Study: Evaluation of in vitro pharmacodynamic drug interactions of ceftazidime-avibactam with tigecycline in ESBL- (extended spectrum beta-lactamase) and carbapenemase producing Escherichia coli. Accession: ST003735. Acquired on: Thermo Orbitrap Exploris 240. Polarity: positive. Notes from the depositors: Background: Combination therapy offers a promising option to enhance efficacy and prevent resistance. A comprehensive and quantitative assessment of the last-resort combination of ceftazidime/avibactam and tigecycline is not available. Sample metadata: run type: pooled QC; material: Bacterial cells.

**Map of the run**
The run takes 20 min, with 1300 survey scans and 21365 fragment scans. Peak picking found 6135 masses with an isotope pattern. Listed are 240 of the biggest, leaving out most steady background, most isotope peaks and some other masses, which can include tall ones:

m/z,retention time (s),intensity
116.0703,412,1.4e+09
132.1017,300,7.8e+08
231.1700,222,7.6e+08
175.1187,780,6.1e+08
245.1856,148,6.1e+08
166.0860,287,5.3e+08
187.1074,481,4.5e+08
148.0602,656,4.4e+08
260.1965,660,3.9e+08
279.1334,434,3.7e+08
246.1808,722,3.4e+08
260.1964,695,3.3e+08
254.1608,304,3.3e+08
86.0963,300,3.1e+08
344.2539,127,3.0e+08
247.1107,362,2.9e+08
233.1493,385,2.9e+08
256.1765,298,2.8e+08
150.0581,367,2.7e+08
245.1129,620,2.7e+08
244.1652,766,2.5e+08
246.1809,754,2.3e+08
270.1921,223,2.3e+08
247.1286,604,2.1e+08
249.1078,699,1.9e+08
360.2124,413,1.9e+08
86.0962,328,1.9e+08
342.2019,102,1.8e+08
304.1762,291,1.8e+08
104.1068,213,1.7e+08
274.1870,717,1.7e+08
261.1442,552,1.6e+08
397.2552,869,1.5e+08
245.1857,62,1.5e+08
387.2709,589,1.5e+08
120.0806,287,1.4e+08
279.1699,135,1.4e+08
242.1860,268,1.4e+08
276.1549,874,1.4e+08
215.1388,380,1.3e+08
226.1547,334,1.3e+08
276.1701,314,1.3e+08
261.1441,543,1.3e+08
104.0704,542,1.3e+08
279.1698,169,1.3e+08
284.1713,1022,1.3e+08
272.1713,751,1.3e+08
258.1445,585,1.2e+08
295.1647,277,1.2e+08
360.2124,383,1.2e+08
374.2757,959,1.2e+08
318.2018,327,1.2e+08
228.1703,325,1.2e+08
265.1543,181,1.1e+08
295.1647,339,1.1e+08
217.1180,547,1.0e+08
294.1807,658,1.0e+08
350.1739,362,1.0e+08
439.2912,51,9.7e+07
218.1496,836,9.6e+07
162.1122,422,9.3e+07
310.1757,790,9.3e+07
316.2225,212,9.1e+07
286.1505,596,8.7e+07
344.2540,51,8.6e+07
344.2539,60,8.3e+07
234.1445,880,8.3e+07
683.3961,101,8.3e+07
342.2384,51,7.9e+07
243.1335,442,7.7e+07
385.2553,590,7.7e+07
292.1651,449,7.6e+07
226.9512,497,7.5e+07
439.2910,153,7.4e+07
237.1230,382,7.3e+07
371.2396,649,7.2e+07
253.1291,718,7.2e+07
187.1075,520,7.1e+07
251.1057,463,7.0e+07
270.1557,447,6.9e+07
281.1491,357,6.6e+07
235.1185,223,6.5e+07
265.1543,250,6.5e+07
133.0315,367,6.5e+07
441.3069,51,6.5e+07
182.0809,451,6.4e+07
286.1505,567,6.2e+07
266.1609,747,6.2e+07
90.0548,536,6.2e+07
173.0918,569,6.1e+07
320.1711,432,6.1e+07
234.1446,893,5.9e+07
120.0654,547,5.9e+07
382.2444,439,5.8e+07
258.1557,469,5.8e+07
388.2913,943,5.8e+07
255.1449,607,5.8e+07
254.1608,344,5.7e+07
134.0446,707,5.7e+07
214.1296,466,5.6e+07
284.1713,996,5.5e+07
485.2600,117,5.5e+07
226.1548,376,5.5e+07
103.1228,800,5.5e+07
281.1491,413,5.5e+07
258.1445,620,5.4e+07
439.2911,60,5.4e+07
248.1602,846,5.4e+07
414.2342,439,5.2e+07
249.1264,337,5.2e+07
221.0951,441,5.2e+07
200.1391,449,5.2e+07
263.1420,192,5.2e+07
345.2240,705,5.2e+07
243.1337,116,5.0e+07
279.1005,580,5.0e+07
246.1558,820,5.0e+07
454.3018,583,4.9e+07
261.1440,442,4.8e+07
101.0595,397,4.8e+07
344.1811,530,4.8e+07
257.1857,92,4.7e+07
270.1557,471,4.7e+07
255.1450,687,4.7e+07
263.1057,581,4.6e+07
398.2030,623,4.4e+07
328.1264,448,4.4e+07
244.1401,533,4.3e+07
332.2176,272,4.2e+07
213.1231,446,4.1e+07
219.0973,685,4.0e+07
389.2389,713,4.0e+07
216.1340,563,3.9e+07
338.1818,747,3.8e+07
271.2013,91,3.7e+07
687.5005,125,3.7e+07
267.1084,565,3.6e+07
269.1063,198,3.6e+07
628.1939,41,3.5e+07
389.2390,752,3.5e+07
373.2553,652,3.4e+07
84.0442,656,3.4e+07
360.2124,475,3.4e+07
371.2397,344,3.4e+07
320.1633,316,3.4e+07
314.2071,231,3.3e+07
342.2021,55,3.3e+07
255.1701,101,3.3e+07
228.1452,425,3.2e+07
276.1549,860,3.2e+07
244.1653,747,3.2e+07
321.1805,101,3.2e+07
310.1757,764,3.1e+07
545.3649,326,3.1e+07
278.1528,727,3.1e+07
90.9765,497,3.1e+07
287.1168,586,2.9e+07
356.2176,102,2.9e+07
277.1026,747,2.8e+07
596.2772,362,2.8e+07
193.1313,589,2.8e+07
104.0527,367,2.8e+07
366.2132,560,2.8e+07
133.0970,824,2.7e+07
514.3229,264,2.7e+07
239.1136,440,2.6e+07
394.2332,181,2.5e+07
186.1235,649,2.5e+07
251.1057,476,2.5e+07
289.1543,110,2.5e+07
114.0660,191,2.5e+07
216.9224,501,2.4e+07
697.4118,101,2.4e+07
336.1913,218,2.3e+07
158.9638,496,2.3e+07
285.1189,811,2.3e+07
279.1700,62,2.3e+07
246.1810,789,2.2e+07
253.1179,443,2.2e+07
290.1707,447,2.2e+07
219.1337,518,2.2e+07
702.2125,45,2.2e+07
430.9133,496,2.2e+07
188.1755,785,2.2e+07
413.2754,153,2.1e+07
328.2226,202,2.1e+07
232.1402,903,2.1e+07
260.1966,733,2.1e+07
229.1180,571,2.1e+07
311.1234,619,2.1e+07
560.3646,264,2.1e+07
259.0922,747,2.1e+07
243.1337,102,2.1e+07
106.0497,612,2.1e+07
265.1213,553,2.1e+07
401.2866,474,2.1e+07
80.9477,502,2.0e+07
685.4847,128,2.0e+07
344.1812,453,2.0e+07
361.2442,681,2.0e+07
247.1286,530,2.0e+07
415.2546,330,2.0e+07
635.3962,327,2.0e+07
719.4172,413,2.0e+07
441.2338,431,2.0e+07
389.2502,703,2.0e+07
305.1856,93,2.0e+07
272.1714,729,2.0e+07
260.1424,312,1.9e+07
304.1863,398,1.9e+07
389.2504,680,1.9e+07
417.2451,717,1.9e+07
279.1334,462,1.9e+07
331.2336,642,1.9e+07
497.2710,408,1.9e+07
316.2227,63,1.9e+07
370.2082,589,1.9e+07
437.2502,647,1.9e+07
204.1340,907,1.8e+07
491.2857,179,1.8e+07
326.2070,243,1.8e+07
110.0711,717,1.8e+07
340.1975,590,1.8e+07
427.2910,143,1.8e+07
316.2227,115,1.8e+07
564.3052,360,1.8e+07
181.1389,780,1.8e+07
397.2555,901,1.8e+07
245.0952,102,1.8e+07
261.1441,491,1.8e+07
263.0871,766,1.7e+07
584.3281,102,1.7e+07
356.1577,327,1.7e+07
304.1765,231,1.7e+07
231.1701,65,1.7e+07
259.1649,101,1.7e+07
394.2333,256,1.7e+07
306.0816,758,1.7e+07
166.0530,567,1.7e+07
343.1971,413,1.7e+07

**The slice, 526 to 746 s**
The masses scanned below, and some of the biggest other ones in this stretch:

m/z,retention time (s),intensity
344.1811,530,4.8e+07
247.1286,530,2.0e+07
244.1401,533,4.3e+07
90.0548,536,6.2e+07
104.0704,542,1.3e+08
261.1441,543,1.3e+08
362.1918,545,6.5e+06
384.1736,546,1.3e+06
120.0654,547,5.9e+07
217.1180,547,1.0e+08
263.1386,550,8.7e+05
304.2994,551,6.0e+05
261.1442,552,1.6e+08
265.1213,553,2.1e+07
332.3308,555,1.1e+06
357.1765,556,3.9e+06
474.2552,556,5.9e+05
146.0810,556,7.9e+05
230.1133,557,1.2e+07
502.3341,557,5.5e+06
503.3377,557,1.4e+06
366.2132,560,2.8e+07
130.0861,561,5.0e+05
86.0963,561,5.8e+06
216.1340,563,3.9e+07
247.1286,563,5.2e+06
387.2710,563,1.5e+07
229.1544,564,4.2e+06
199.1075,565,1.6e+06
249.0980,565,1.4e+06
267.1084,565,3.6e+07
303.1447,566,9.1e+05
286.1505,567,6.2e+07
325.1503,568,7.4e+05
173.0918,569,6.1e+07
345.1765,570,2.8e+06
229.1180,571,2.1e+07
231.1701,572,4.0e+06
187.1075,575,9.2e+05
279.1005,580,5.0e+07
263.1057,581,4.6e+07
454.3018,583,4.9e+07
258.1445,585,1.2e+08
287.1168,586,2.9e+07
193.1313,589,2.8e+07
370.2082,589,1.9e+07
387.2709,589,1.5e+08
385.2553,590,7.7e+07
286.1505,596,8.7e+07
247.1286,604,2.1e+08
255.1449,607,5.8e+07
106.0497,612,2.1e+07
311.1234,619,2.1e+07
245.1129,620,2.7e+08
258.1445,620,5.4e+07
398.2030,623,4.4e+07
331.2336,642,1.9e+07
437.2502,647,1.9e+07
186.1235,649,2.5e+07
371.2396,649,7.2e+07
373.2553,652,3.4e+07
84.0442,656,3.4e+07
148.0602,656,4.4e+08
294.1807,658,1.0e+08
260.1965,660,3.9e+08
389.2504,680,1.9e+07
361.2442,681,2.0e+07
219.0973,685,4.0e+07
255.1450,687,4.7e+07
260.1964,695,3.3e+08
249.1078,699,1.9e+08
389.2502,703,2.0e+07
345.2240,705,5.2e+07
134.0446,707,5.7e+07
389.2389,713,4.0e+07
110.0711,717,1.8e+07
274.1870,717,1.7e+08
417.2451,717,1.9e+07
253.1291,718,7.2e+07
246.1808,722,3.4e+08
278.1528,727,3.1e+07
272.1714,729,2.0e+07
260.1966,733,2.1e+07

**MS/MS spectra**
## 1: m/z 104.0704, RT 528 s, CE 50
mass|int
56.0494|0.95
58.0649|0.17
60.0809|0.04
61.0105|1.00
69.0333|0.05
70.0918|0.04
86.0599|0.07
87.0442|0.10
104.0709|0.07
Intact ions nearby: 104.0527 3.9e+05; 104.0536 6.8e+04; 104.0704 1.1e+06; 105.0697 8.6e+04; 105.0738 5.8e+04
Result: C4H10NO2+; most likely C4H9NO2 as [M+H]+. No structure assigned.
Candidates for C4H9NO2 [M+H]+, with the chance of each:
(3-aminooxetan-3-yl)methanol, NC1(CO)COC1 (11%)
not listed (89%)
Assigned peaks:
104.0709 C4H10NO2+ (precursor)
87.0442 C4H7O2+ (NH3 lost)
86.0599 C4H8NO+ (H2O lost)
69.0333 C4H5O+ (H2O + NH3 lost)
58.0649 C3H8N+ (CH2O2 lost)
56.0494 C3H6N+ (CH4O2 lost)

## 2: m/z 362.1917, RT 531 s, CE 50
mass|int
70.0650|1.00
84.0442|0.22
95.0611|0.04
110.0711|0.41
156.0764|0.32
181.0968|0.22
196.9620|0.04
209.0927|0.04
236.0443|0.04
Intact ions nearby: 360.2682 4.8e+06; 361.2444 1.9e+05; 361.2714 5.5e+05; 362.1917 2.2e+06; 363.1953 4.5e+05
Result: C15H28N3O7+; most likely C15H27N3O7 as [M+H]+. No structure assigned. A better scan would help confirm this.
Candidates for C15H27N3O7 [M+H]+, with the chance of each:
Thr-Glu-Ile, CCC(C)C(NC(=O)C(CCC(=O)O)NC(=O)C(N)C(C)O)C(=O)O (15%)
Thr-Ile-Glu, CCC(C)C(NC(=O)C(N)C(C)O)C(=O)NC(CCC(=O)O)C(=O)O (3%)
not listed (82%)
Assigned peaks:
181.0968 C9H13N2O2+
156.0764 C6H10N3O2+
110.0711 C5H8N3+
95.0611 C5H7N2+
84.0442 C4H6NO+
70.0650 C4H8N+

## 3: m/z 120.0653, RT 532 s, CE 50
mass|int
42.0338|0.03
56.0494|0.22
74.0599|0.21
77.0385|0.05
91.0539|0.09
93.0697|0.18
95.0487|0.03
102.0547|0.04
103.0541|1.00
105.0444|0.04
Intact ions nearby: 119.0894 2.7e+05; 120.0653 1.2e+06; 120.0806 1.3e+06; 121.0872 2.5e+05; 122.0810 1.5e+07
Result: Ion formula C4H10NO3+; adduct and structure open. The spectrum may be mixed.

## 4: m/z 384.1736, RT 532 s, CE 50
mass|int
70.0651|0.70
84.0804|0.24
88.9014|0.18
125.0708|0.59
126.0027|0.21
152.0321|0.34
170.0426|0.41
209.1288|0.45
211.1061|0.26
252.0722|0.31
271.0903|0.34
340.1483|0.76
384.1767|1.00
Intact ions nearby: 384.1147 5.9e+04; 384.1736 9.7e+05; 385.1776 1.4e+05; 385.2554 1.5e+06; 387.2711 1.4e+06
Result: Appears at about the same time as scan 2, and the two masses fit one molecule, C15H27N3O7, as [M+H]+ there and [M+Na]+ here. Without that clue: Ranked ion formulas (unconfirmed): C15H27N3NaO7+ 0.58. The first would be C15H27N3O7 as [M+Na]+. Under C15H27N3NaO7+: fragment formulas: 340.1483 C13H23N3NaO6+, 271.0903 C9H16N2NaO6+, 209.1288 C11H17N2O2+, 170.0426 C5H9NNaO4+, 152.0321 C5H7NNaO3+, 126.0027 CH4NO6+, 125.0708 C6H9N2O+, 84.0804 C5H10N+, 70.0651 C4H8N+.

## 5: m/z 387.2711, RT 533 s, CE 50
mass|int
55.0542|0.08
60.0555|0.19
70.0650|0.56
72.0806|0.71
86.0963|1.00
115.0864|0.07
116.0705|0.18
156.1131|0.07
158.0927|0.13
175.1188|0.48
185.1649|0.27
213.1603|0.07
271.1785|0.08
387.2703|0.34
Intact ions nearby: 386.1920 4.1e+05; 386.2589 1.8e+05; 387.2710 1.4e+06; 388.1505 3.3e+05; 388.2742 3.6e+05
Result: [M+H]+ of C17H34N6O4; a weak lead is VIR, CCC(C)C(NC(=O)C(N)C(C)C)C(=O)NC(CCCN=C(N)N)C(=O)O or something close to it. Class: Polypeptides.
Candidates for C17H34N6O4 [M+H]+, with the chance of each:
VIR, CCC(C)C(NC(=O)C(N)C(C)C)C(=O)NC(CCCN=C(N)N)C(=O)O (18%)
valylleucylarginine, CC(C)CC(NC(=O)C(N)C(C)C)C(=O)NC(CCCN=C(N)N)C(=O)O (10%)
not listed (72%)
Assigned peaks:
387.2703 C17H35N6O4+ (precursor)
213.1603 C11H21N2O2+
185.1649 C10H21N2O+
175.1188 C6H15N4O2+
158.0927 C6H12N3O2+
156.1131 C7H14N3O+
116.0705 C5H10NO2+
115.0864 C5H11N2O+
86.0963 C5H12N+
72.0806 C4H10N+
70.0650 C4H8N+
55.0542 C4H7+

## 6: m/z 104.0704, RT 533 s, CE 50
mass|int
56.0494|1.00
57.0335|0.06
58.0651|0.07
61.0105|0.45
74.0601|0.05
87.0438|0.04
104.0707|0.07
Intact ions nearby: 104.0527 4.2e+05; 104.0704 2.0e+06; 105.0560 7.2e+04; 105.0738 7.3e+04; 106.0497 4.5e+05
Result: C4H10NO2+; most likely C4H9NO2 as [M+H]+. No structure assigned.
Candidates for C4H9NO2 [M+H]+, with the chance of each:
(3-aminooxetan-3-yl)methanol, NC1(CO)COC1 (11%)
not listed (89%)
Assigned peaks:
104.0707 C4H10NO2+ (precursor)
74.0601 C3H8NO+ (CH2O lost)
58.0651 C3H8N+ (CH2O2 lost)
57.0335 C3H5O+ (CH5NO lost)
56.0494 C3H6N+ (CH4O2 lost)

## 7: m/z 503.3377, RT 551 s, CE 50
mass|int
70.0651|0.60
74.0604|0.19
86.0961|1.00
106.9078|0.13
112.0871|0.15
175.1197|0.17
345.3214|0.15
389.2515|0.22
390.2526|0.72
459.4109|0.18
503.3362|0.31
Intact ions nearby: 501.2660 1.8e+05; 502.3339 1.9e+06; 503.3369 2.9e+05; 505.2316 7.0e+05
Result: C22H44N7O6+; most likely C22H43N7O6 as [M+H]+. No structure assigned. The selected precursor is its M+1 isotope peak.

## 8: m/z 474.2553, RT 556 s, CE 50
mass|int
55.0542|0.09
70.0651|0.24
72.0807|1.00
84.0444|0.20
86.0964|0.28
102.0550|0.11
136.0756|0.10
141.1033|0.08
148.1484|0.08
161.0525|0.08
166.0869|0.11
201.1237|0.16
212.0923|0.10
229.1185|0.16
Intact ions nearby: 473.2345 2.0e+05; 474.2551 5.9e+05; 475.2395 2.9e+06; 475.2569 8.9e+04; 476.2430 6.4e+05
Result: Ion formula C20H36N5O8+; adduct and structure open.
Assigned peaks:
229.1185 C10H17N2O4+
201.1237 C9H17N2O3+
166.0869 C9H12NO2+
136.0756 C8H10NO+
102.0550 C4H8NO2+
86.0964 C5H12N+
84.0444 C4H6NO+
72.0807 C4H10N+
70.0651 C4H8N+
55.0542 C4H7+

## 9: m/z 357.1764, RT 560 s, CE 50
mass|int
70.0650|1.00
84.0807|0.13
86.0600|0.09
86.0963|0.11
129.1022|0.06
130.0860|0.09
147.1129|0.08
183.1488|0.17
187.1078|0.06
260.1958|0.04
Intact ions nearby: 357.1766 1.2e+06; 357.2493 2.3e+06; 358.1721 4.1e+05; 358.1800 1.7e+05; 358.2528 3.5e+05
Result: C15H25N4O6+; most likely C15H24N4O6 as [M+H]+. No structure assigned.
Candidates for C15H24N4O6 [M+H]+, with the chance of each:
CC(NC(=O)C1CCCN1C(=O)CNC(=O)C1CC(O)CN1)C(=O)O (in silico) (18%)
not listed (82%)
Assigned peaks:
187.1078 C8H15N2O3+
183.1488 C10H19N2O+
147.1129 C6H15N2O2+
130.0860 C6H12NO2+
129.1022 C6H13N2O+
86.0963 C5H12N+
86.0600 C4H8NO+
84.0807 C5H10N+
70.0650 C4H8N+

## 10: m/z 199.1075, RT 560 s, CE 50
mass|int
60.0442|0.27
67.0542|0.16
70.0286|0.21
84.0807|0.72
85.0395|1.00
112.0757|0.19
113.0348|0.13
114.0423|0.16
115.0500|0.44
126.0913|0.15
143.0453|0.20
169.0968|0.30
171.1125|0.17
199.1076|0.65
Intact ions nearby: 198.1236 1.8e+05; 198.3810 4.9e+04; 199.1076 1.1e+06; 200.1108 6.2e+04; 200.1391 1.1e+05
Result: Ion formula C9H15N2O3+; adduct and structure open.
Assigned peaks:
199.1076 C9H15N2O3+ (precursor)
171.1125 C8H15N2O2+ (CO lost)
169.0968 C8H13N2O2+ (CH2O lost)
143.0453 C5H7N2O3+ (C4H8 lost)
126.0913 C7H12NO+ (C2H3NO2 lost)
115.0500 C4H7N2O2+ (C5H8O lost)
113.0348 C4H5N2O2+ (C5H10O lost)
112.0757 C6H10NO+ (C3H5NO2 lost)
85.0395 C3H5N2O+
84.0807 C5H10N+
70.0286 C3H4NO+
67.0542 C5H7+
60.0442 C2H6NO+

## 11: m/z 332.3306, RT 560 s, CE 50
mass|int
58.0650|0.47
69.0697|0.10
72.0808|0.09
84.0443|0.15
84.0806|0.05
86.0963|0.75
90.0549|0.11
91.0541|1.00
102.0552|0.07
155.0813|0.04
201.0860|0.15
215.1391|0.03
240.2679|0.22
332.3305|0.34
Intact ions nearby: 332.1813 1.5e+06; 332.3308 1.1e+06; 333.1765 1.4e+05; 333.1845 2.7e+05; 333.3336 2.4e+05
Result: Benzyl-dimethyl-tetradecylammonium, CCCCCCCCCCCCCC[N+](C)(C)Cc1ccccc1 or a close isomer (C23H42N, [M]+). Class: Benzene and substituted derivatives.
Assigned peaks:
332.3305 C23H42N+ (precursor)
240.2679 C16H34N+ (C7H8 lost)
91.0541 C7H7+
86.0963 C5H12N+
84.0806 C5H10N+
72.0808 C4H10N+
69.0697 C5H9+
58.0650 C3H8N+

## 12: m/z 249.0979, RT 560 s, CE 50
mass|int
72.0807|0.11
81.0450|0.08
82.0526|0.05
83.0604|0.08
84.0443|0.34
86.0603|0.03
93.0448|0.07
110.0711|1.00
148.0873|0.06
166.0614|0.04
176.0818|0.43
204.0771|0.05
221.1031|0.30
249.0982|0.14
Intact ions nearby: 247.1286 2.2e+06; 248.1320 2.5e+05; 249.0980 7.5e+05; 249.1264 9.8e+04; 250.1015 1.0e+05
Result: Ion formula C11H13N4O3+; adduct and structure open. Class: Carboxylic acids and derivatives. May be an in-source fragment.
Assigned peaks:
249.0982 C11H13N4O3+ (precursor)
221.1031 C10H13N4O2+ (CO lost)
204.0771 C10H10N3O2+ (CH3NO lost)
176.0818 C9H10N3O+ (C2H3NO2 lost)
166.0614 C7H8N3O2+ (C4H5NO lost)
148.0873 C8H10N3+
110.0711 C5H8N3+
93.0448 C5H5N2+
84.0443 C4H6NO+
83.0604 C4H7N2+
81.0450 C4H5N2+

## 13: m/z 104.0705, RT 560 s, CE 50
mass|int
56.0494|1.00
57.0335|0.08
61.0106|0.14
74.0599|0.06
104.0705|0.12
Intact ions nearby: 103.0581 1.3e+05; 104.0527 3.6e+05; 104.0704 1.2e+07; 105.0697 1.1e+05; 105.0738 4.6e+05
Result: Ion formula C4H10NO2+; adduct and structure open.
Assigned peaks:
104.0705 C4H10NO2+ (precursor)
74.0599 C3H8NO+ (CH2O lost)
57.0335 C3H5O+ (CH5NO lost)
56.0494 C3H6N+ (CH4O2 lost)

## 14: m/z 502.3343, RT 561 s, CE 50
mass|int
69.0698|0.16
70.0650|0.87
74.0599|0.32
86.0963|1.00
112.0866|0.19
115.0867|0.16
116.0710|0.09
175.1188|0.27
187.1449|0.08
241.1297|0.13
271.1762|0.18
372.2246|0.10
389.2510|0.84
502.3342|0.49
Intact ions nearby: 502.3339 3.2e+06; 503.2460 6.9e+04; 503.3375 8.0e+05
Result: C22H44N7O6+; most likely C22H43N7O6 as [M+H]+. No structure assigned.
Assigned peaks:
502.3342 C22H44N7O6+ (precursor)
389.2510 C16H33N6O5+
372.2246 C16H30N5O5+
271.1762 C12H23N4O3+
241.1297 C10H17N4O3+
175.1188 C6H15N4O2+
116.0710 C5H10NO2+
115.0867 C5H11N2O+
112.0866 C5H10N3+
86.0963 C5H12N+
74.0599 C3H8NO+
70.0650 C4H8N+
69.0698 C5H9+

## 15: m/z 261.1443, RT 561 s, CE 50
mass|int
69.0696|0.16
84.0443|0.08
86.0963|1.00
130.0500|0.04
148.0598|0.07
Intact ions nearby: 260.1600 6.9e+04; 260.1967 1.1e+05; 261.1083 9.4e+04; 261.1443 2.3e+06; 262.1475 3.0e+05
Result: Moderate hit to Leu-Glu, CC(C)CC(N)C(=O)NC(CCC(=O)O)C(=O)O; C11H20N2O5 as [M+H]+. The formula is firmer than the structure. The isomer Isoleucylglutamate (CCC(C)C(N)C(=O)NC(CCC(=O)O)C(=O)O) fits about as well.
Assigned peaks:
148.0598 C5H10NO4+
130.0500 C5H8NO3+
86.0963 C5H12N+
84.0443 C4H6NO+
69.0696 C5H9+

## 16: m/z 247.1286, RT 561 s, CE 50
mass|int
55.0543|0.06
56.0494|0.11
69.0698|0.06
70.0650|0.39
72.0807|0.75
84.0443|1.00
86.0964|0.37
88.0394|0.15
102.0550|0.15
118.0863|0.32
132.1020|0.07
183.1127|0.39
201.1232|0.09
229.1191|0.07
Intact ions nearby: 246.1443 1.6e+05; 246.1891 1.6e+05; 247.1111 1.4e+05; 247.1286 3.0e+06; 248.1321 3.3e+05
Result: Ion formula C10H19N2O5+; adduct and structure open. Class: Carboxylic acids and derivatives.
Assigned peaks:
201.1232 C9H17N2O3+ (CH2O2 lost)
183.1127 C9H15N2O2+ (CH2O2 + H2O lost)
132.1020 C6H14NO2+
118.0863 C5H12NO2+
102.0550 C4H8NO2+
88.0394 C3H6NO2+
86.0964 C5H12N+
84.0443 C4H6NO+
72.0807 C4H10N+
70.0650 C4H8N+
69.0698 C5H9+
56.0494 C3H6N+
55.0543 C4H7+

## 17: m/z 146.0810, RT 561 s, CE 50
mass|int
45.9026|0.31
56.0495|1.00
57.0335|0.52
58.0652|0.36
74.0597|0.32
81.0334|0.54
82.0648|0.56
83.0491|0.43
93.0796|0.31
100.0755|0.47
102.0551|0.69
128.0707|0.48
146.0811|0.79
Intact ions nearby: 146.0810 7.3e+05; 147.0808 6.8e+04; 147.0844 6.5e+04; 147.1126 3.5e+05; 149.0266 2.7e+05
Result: C6H12NO3+; most likely C6H11NO3 as [M+H]+. No structure assigned.
Assigned peaks:
146.0811 C6H12NO3+ (precursor)
128.0707 C6H10NO2+ (H2O lost)
102.0551 C4H8NO2+ (C2H4O lost)
100.0755 C5H10NO+ (CH2O2 lost)
83.0491 C5H7O+ (CH5NO2 lost)
82.0648 C5H8N+ (CH2O2 + H2O lost)
81.0334 C5H5O+
74.0597 C3H8NO+ (C3H4O2 lost)
58.0652 C3H8N+ (C3H4O3 lost)
57.0335 C3H5O+ (C3H7NO2 lost)
56.0495 C3H6N+ (C3H6O3 lost)

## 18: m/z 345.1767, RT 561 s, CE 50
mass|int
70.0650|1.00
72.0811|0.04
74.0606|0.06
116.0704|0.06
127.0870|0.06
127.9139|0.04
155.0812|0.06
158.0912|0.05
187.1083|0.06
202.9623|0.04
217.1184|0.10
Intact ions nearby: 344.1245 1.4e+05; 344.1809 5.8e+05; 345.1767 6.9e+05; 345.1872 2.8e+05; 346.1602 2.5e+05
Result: C14H25N4O6+; most likely C14H24N4O6 as [M+H]+. No structure assigned. Class: Polypeptides.
Candidates for C14H24N4O6 [M+H]+, with the chance of each:
CC(NC(=O)C1CCCN1C(=O)CNC(=O)C(N)C(C)O)C(=O)O (in silico) (18%)
not listed (82%)
Assigned peaks:
217.1184 C9H17N2O4+
187.1083 C8H15N2O3+
155.0812 C7H11N2O2+
127.0870 C6H11N2O+
116.0704 C5H10NO2+
74.0606 C3H8NO+
72.0811 C4H10N+
70.0650 C4H8N+

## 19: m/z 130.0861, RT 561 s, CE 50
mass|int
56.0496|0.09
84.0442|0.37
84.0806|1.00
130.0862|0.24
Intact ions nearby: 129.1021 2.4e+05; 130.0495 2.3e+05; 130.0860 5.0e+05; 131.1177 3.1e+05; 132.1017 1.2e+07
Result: Ion formula C6H12NO2+; adduct and structure open. Class: Carboxylic acids and derivatives. May be an in-source fragment.
Assigned peaks:
130.0862 C6H12NO2+ (precursor)
84.0806 C5H10N+ (CH2O2 lost)
84.0442 C4H6NO+ (C2H6O lost)
56.0496 C3H6N+ (C3H6O2 lost)

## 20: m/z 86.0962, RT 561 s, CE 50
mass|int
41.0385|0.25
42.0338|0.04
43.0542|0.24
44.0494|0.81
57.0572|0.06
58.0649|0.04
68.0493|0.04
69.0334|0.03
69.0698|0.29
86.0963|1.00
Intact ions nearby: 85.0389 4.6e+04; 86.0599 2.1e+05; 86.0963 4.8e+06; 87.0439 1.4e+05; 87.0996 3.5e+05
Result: Ion formula C5H12N+; adduct and structure open.
Assigned peaks:
86.0963 C5H12N+ (precursor)
69.0698 C5H9+ (NH3 lost)
58.0649 C3H8N+ (C2H4 lost)
44.0494 C2H6N+ (C3H6 lost)
43.0542 C3H7+ (C2H5N lost)
42.0338 C2H4N+ (C3H8 lost)
41.0385 C3H5+ (C2H7N lost)

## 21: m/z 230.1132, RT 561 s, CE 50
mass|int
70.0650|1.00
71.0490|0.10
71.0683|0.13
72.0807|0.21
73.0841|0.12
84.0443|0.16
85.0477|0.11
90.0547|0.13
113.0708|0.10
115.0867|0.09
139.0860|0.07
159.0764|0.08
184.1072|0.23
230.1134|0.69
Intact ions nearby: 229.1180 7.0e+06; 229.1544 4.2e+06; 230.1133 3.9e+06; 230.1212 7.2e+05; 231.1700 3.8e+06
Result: Ion formula C9H16N3O4+; adduct and structure open. Class: Carboxylic acids and derivatives.
Assigned peaks:
230.1134 C9H16N3O4+ (precursor)
184.1072 C8H14N3O2+ (CH2O2 lost)
159.0764 C6H11N2O3+ (C3H5NO lost)
139.0860 C7H11N2O+ (C2H5NO3 lost)
115.0867 C5H11N2O+
113.0708 C5H9N2O+
90.0547 C3H8NO2+
84.0443 C4H6NO+
72.0807 C4H10N+
71.0490 C4H7O+
70.0650 C4H8N+

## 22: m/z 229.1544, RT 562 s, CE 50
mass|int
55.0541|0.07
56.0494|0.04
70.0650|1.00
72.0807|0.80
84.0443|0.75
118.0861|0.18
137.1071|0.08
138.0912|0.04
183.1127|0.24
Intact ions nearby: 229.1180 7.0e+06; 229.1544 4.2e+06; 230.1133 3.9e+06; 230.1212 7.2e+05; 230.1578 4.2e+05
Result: Ion formula C11H21N2O3+; adduct and structure open. May be an in-source fragment.
Assigned peaks:
183.1127 C9H15N2O2+ (C2H6O lost)
138.0912 C8H12NO+ (C3H9NO2 lost)
137.1071 C8H13N2+ (C3H8O3 lost)
118.0861 C5H12NO2+
84.0443 C4H6NO+
72.0807 C4H10N+
70.0650 C4H8N+
56.0494 C3H6N+
55.0541 C4H7+

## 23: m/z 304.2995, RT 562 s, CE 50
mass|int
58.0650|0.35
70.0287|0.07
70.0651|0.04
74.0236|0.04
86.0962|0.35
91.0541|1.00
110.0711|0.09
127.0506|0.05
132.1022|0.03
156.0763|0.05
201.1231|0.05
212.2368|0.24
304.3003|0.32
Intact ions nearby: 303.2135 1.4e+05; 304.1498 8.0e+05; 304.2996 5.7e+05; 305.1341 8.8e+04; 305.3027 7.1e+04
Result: Benzododecinium, CCCCCCCCCCCC[N+](C)(C)Cc1ccccc1 or a close isomer (C21H38N, [M]+).
Assigned peaks:
304.3003 C21H38N+ (precursor)
212.2368 C14H30N+ (C7H8 lost)
91.0541 C7H7+
86.0962 C5H12N+
58.0650 C3H8N+

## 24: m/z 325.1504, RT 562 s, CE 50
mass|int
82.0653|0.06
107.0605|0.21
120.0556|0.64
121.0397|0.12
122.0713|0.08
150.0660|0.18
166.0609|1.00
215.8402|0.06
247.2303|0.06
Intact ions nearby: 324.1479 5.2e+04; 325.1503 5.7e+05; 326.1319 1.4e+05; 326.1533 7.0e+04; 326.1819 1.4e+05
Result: Ion formula C14H21N4O5+; adduct and structure open.
Assigned peaks:
166.0609 C7H8N3O2+
150.0660 C7H8N3O+
122.0713 C6H8N3+
121.0397 C6H5N2O+
120.0556 C6H6N3+
107.0605 C6H7N2+
82.0653 C5H8N+

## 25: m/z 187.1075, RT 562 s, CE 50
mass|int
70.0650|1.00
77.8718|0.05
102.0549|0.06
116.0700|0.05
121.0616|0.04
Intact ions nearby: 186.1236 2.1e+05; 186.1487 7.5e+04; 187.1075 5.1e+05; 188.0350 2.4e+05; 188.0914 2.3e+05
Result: Ion formula C8H15N2O3+; adduct and structure open. Class: Carboxylic acids and derivatives. May be an in-source fragment.
Assigned peaks:
116.0700 C5H10NO2+ (C3H5NO lost)
102.0549 C4H8NO2+ (C4H7NO lost)
70.0650 C4H8N+

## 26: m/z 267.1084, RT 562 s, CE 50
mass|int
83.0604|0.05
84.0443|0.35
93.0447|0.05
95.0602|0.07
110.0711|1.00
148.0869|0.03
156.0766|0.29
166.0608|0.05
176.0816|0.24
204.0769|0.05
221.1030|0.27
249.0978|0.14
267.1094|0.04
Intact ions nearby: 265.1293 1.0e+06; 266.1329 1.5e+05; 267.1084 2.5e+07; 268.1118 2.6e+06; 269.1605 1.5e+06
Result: [M+H]+ of C11H14N4O4; a weak lead is O=C1CCC(C(=O)NC(Cc2cnc[nH]2)C(=O)O)N1 or something close to it. Class: Carboxylic acids and derivatives.
Candidates for C11H14N4O4 [M+H]+, with the chance of each:
O=C1CCC(C(=O)NC(Cc2cnc[nH]2)C(=O)O)N1 (37%)
not listed (63%)
Assigned peaks:
267.1094 C11H15N4O4+ (precursor)
249.0978 C11H13N4O3+ (H2O lost)
221.1030 C10H13N4O2+ (CH2O2 lost)
204.0769 C10H10N3O2+ (CH5NO2 lost)
176.0816 C9H10N3O+ (C2H5NO3 lost)
166.0608 C7H8N3O2+
156.0766 C6H10N3O2+
110.0711 C5H8N3+
95.0602 C5H7N2+
93.0447 C5H5N2+
84.0443 C4H6NO+
83.0604 C4H7N2+

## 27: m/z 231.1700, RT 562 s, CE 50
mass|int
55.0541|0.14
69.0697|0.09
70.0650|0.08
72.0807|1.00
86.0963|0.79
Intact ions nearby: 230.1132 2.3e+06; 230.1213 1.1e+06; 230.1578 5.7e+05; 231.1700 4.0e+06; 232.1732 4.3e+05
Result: Level 3: C11H22N2O3 | [M+H]+ | ValylIsoleucine or isomer | CCC(C)C(NC(=O)C(N)C(C)C)C(=O)O. Belongs to Organic acids and derivatives > Carboxylic acids and derivatives.
Assigned peaks:
86.0963 C5H12N+
72.0807 C4H10N+
70.0650 C4H8N+
55.0541 C4H7+

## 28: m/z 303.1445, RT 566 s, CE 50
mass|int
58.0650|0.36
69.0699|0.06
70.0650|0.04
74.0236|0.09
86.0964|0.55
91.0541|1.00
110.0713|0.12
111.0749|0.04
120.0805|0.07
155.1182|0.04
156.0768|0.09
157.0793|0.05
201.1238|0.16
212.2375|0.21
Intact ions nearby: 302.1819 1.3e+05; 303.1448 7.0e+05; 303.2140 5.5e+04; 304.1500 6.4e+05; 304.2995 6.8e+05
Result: By mass alone: 156.0768 C6H10N3O2+, 120.0805 C8H10N+, 110.0713 C5H8N3+, 91.0541 C7H7+, 86.0964 C5H12N+, 74.0236 C2H4NO2+, 69.0699 C5H9+, 58.0650 C3H8N+. Often a marker: 91.0541 (benzyl or tropylium), 86.0964 (leucine or isoleucine immonium); isomers are possible.

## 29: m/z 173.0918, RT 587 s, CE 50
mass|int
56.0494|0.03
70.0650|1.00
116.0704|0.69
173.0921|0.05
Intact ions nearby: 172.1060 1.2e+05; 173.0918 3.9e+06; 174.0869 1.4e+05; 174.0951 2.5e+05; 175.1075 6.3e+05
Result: Glycyl-L-proline, NCC(=O)N1CCCC1C(=O)O or a close isomer (C7H12N2O3, [M+H]+). Class: Carboxylic acids and derivatives.
Assigned peaks:
173.0921 C7H13N2O3+ (precursor)
116.0704 C5H10NO2+ (C2H3NO lost)
70.0650 C4H8N+

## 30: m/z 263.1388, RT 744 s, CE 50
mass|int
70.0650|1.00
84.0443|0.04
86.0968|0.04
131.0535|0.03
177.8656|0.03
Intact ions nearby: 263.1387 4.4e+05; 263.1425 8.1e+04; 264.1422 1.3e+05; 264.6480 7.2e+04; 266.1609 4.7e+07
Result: Best ion formula, uncertain: C14H19N2O3+.
Assigned peaks:
84.0443 C4H6NO+
70.0650 C4H8N+

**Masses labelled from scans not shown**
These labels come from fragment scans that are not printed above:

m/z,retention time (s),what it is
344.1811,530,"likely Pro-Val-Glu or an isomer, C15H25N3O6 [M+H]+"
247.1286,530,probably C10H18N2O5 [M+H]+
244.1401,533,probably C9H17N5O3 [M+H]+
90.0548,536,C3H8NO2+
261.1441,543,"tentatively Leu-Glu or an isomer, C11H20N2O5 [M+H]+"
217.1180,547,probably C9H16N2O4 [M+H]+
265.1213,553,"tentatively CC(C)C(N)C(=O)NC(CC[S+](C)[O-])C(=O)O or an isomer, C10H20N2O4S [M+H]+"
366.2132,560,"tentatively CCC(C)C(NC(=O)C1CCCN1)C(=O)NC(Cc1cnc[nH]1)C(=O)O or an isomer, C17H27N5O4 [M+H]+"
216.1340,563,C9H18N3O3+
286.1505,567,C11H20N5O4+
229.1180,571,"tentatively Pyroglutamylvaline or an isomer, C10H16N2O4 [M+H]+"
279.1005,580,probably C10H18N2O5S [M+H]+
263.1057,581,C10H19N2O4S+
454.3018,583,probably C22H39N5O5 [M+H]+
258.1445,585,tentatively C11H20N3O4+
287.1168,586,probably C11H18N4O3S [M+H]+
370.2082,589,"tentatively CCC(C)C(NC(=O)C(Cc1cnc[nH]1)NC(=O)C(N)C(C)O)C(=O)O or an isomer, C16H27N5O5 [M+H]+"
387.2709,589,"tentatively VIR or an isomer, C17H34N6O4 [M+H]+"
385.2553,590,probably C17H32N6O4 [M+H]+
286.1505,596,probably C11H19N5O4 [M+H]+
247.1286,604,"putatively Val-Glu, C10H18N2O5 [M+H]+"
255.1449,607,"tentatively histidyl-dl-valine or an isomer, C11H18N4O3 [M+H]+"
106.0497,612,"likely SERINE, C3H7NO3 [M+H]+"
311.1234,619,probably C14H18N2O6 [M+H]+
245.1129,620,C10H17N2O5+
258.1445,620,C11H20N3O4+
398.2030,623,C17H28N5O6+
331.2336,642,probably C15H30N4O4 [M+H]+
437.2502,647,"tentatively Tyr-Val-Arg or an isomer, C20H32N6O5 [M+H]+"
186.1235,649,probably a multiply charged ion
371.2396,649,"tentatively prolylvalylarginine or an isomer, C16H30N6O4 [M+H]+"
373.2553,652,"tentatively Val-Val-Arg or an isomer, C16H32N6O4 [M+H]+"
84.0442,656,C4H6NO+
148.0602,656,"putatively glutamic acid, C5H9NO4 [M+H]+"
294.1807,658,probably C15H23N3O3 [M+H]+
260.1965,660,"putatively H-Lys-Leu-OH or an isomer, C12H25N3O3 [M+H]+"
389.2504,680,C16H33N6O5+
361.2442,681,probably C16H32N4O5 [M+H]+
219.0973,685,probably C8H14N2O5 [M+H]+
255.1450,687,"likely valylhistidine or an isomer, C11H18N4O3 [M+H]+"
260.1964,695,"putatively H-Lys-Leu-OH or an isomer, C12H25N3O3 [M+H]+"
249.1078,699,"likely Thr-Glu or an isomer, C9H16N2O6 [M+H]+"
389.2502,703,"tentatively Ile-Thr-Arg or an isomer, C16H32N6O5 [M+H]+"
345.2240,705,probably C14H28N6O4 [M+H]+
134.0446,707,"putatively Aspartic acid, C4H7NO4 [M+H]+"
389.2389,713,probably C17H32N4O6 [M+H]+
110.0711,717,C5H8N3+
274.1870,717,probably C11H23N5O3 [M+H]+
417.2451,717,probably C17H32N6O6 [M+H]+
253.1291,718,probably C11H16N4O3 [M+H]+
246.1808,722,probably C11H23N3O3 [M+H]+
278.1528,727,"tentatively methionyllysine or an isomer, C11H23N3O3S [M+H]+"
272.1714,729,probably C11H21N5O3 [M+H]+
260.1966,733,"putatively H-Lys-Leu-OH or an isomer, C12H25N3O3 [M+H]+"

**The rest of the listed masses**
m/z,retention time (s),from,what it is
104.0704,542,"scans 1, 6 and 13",probably C4H9NO2 [M+H]+
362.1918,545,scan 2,probably C15H27N3O7 [M+H]+
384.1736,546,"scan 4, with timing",probably [M+Na]+ of the molecule that gives 362.1918 (C15H27N3O7)
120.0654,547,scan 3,probably C4H10NO3+ (the spectrum may be mixed)
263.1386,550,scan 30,tentatively C14H19N2O3+
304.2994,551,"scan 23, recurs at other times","Benzododecinium or an isomer, C21H38N [M]+, usually a lab contaminant (perhaps background, or a peak's tail)"
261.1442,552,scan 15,"tentatively Leu-Glu or an isomer, C11H20N2O5 [M+H]+"
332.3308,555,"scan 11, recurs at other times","Benzyl-dimethyl-tetradecylammonium or an isomer, C23H42N [M]+, usually a lab contaminant (perhaps background, or a peak's tail)"
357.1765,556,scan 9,probably C15H24N4O6 [M+H]+
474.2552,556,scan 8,C20H36N5O8+
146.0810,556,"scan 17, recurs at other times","probably C6H11NO3 [M+H]+ (perhaps background, or a peak's tail)"
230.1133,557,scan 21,C9H16N3O4+
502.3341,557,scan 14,probably C22H43N7O6 [M+H]+
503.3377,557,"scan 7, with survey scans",probably an isotope peak of 502.3341
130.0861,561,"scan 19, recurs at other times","C6H12NO2+ (perhaps background, or a peak's tail)"
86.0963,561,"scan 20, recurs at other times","C5H12N+ (perhaps background, or a peak's tail)"
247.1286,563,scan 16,C10H19N2O5+
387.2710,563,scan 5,"tentatively VIR or an isomer, C17H34N6O4 [M+H]+"
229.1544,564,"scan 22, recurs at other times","C11H21N2O3+ (perhaps background, or a peak's tail)"
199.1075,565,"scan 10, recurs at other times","C9H15N2O3+ (perhaps background, or a peak's tail)"
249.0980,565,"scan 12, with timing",probably [M+H-H2O]+ of the molecule that gives 267.1084 (tentatively O=C1CCC(C(=O)NC(Cc2cnc[nH]2)C(=O)O)N1 or an isomer)
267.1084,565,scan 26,"tentatively O=C1CCC(C(=O)NC(Cc2cnc[nH]2)C(=O)O)N1 or an isomer, C11H14N4O4 [M+H]+"
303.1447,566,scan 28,unassigned
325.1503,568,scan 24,C14H21N4O5+
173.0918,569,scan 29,"Glycyl-L-proline or an isomer, C7H12N2O3 [M+H]+"
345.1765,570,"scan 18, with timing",probably [2M+H]+ of the molecule that gives 173.0918 (Glycyl-L-proline or an isomer)
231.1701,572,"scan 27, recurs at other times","tentatively ValylIsoleucine or an isomer, C11H22N2O3 [M+H]+ (perhaps background, or a peak's tail)"
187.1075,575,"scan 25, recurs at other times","C8H15N2O3+ (perhaps background, or a peak's tail)"
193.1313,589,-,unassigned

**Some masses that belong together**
- At 545 s, 2 masses probably come from one molecule, C15H27N3O7: 362.1918 [M+H]+ and 384.1736 [M+Na]+.
- At 565 s, 2 masses probably come from one molecule, tentatively O=C1CCC(C(=O)NC(Cc2cnc[nH]2)C(=O)O)N1 or an isomer (C11H14N4O4): 267.1084 [M+H]+ and 249.0980 [M+H-H2O]+.
- At 569 s, 2 masses probably come from one molecule, Glycyl-L-proline or an isomer (C7H12N2O3): 173.0918 [M+H]+ and 345.1765 [2M+H]+.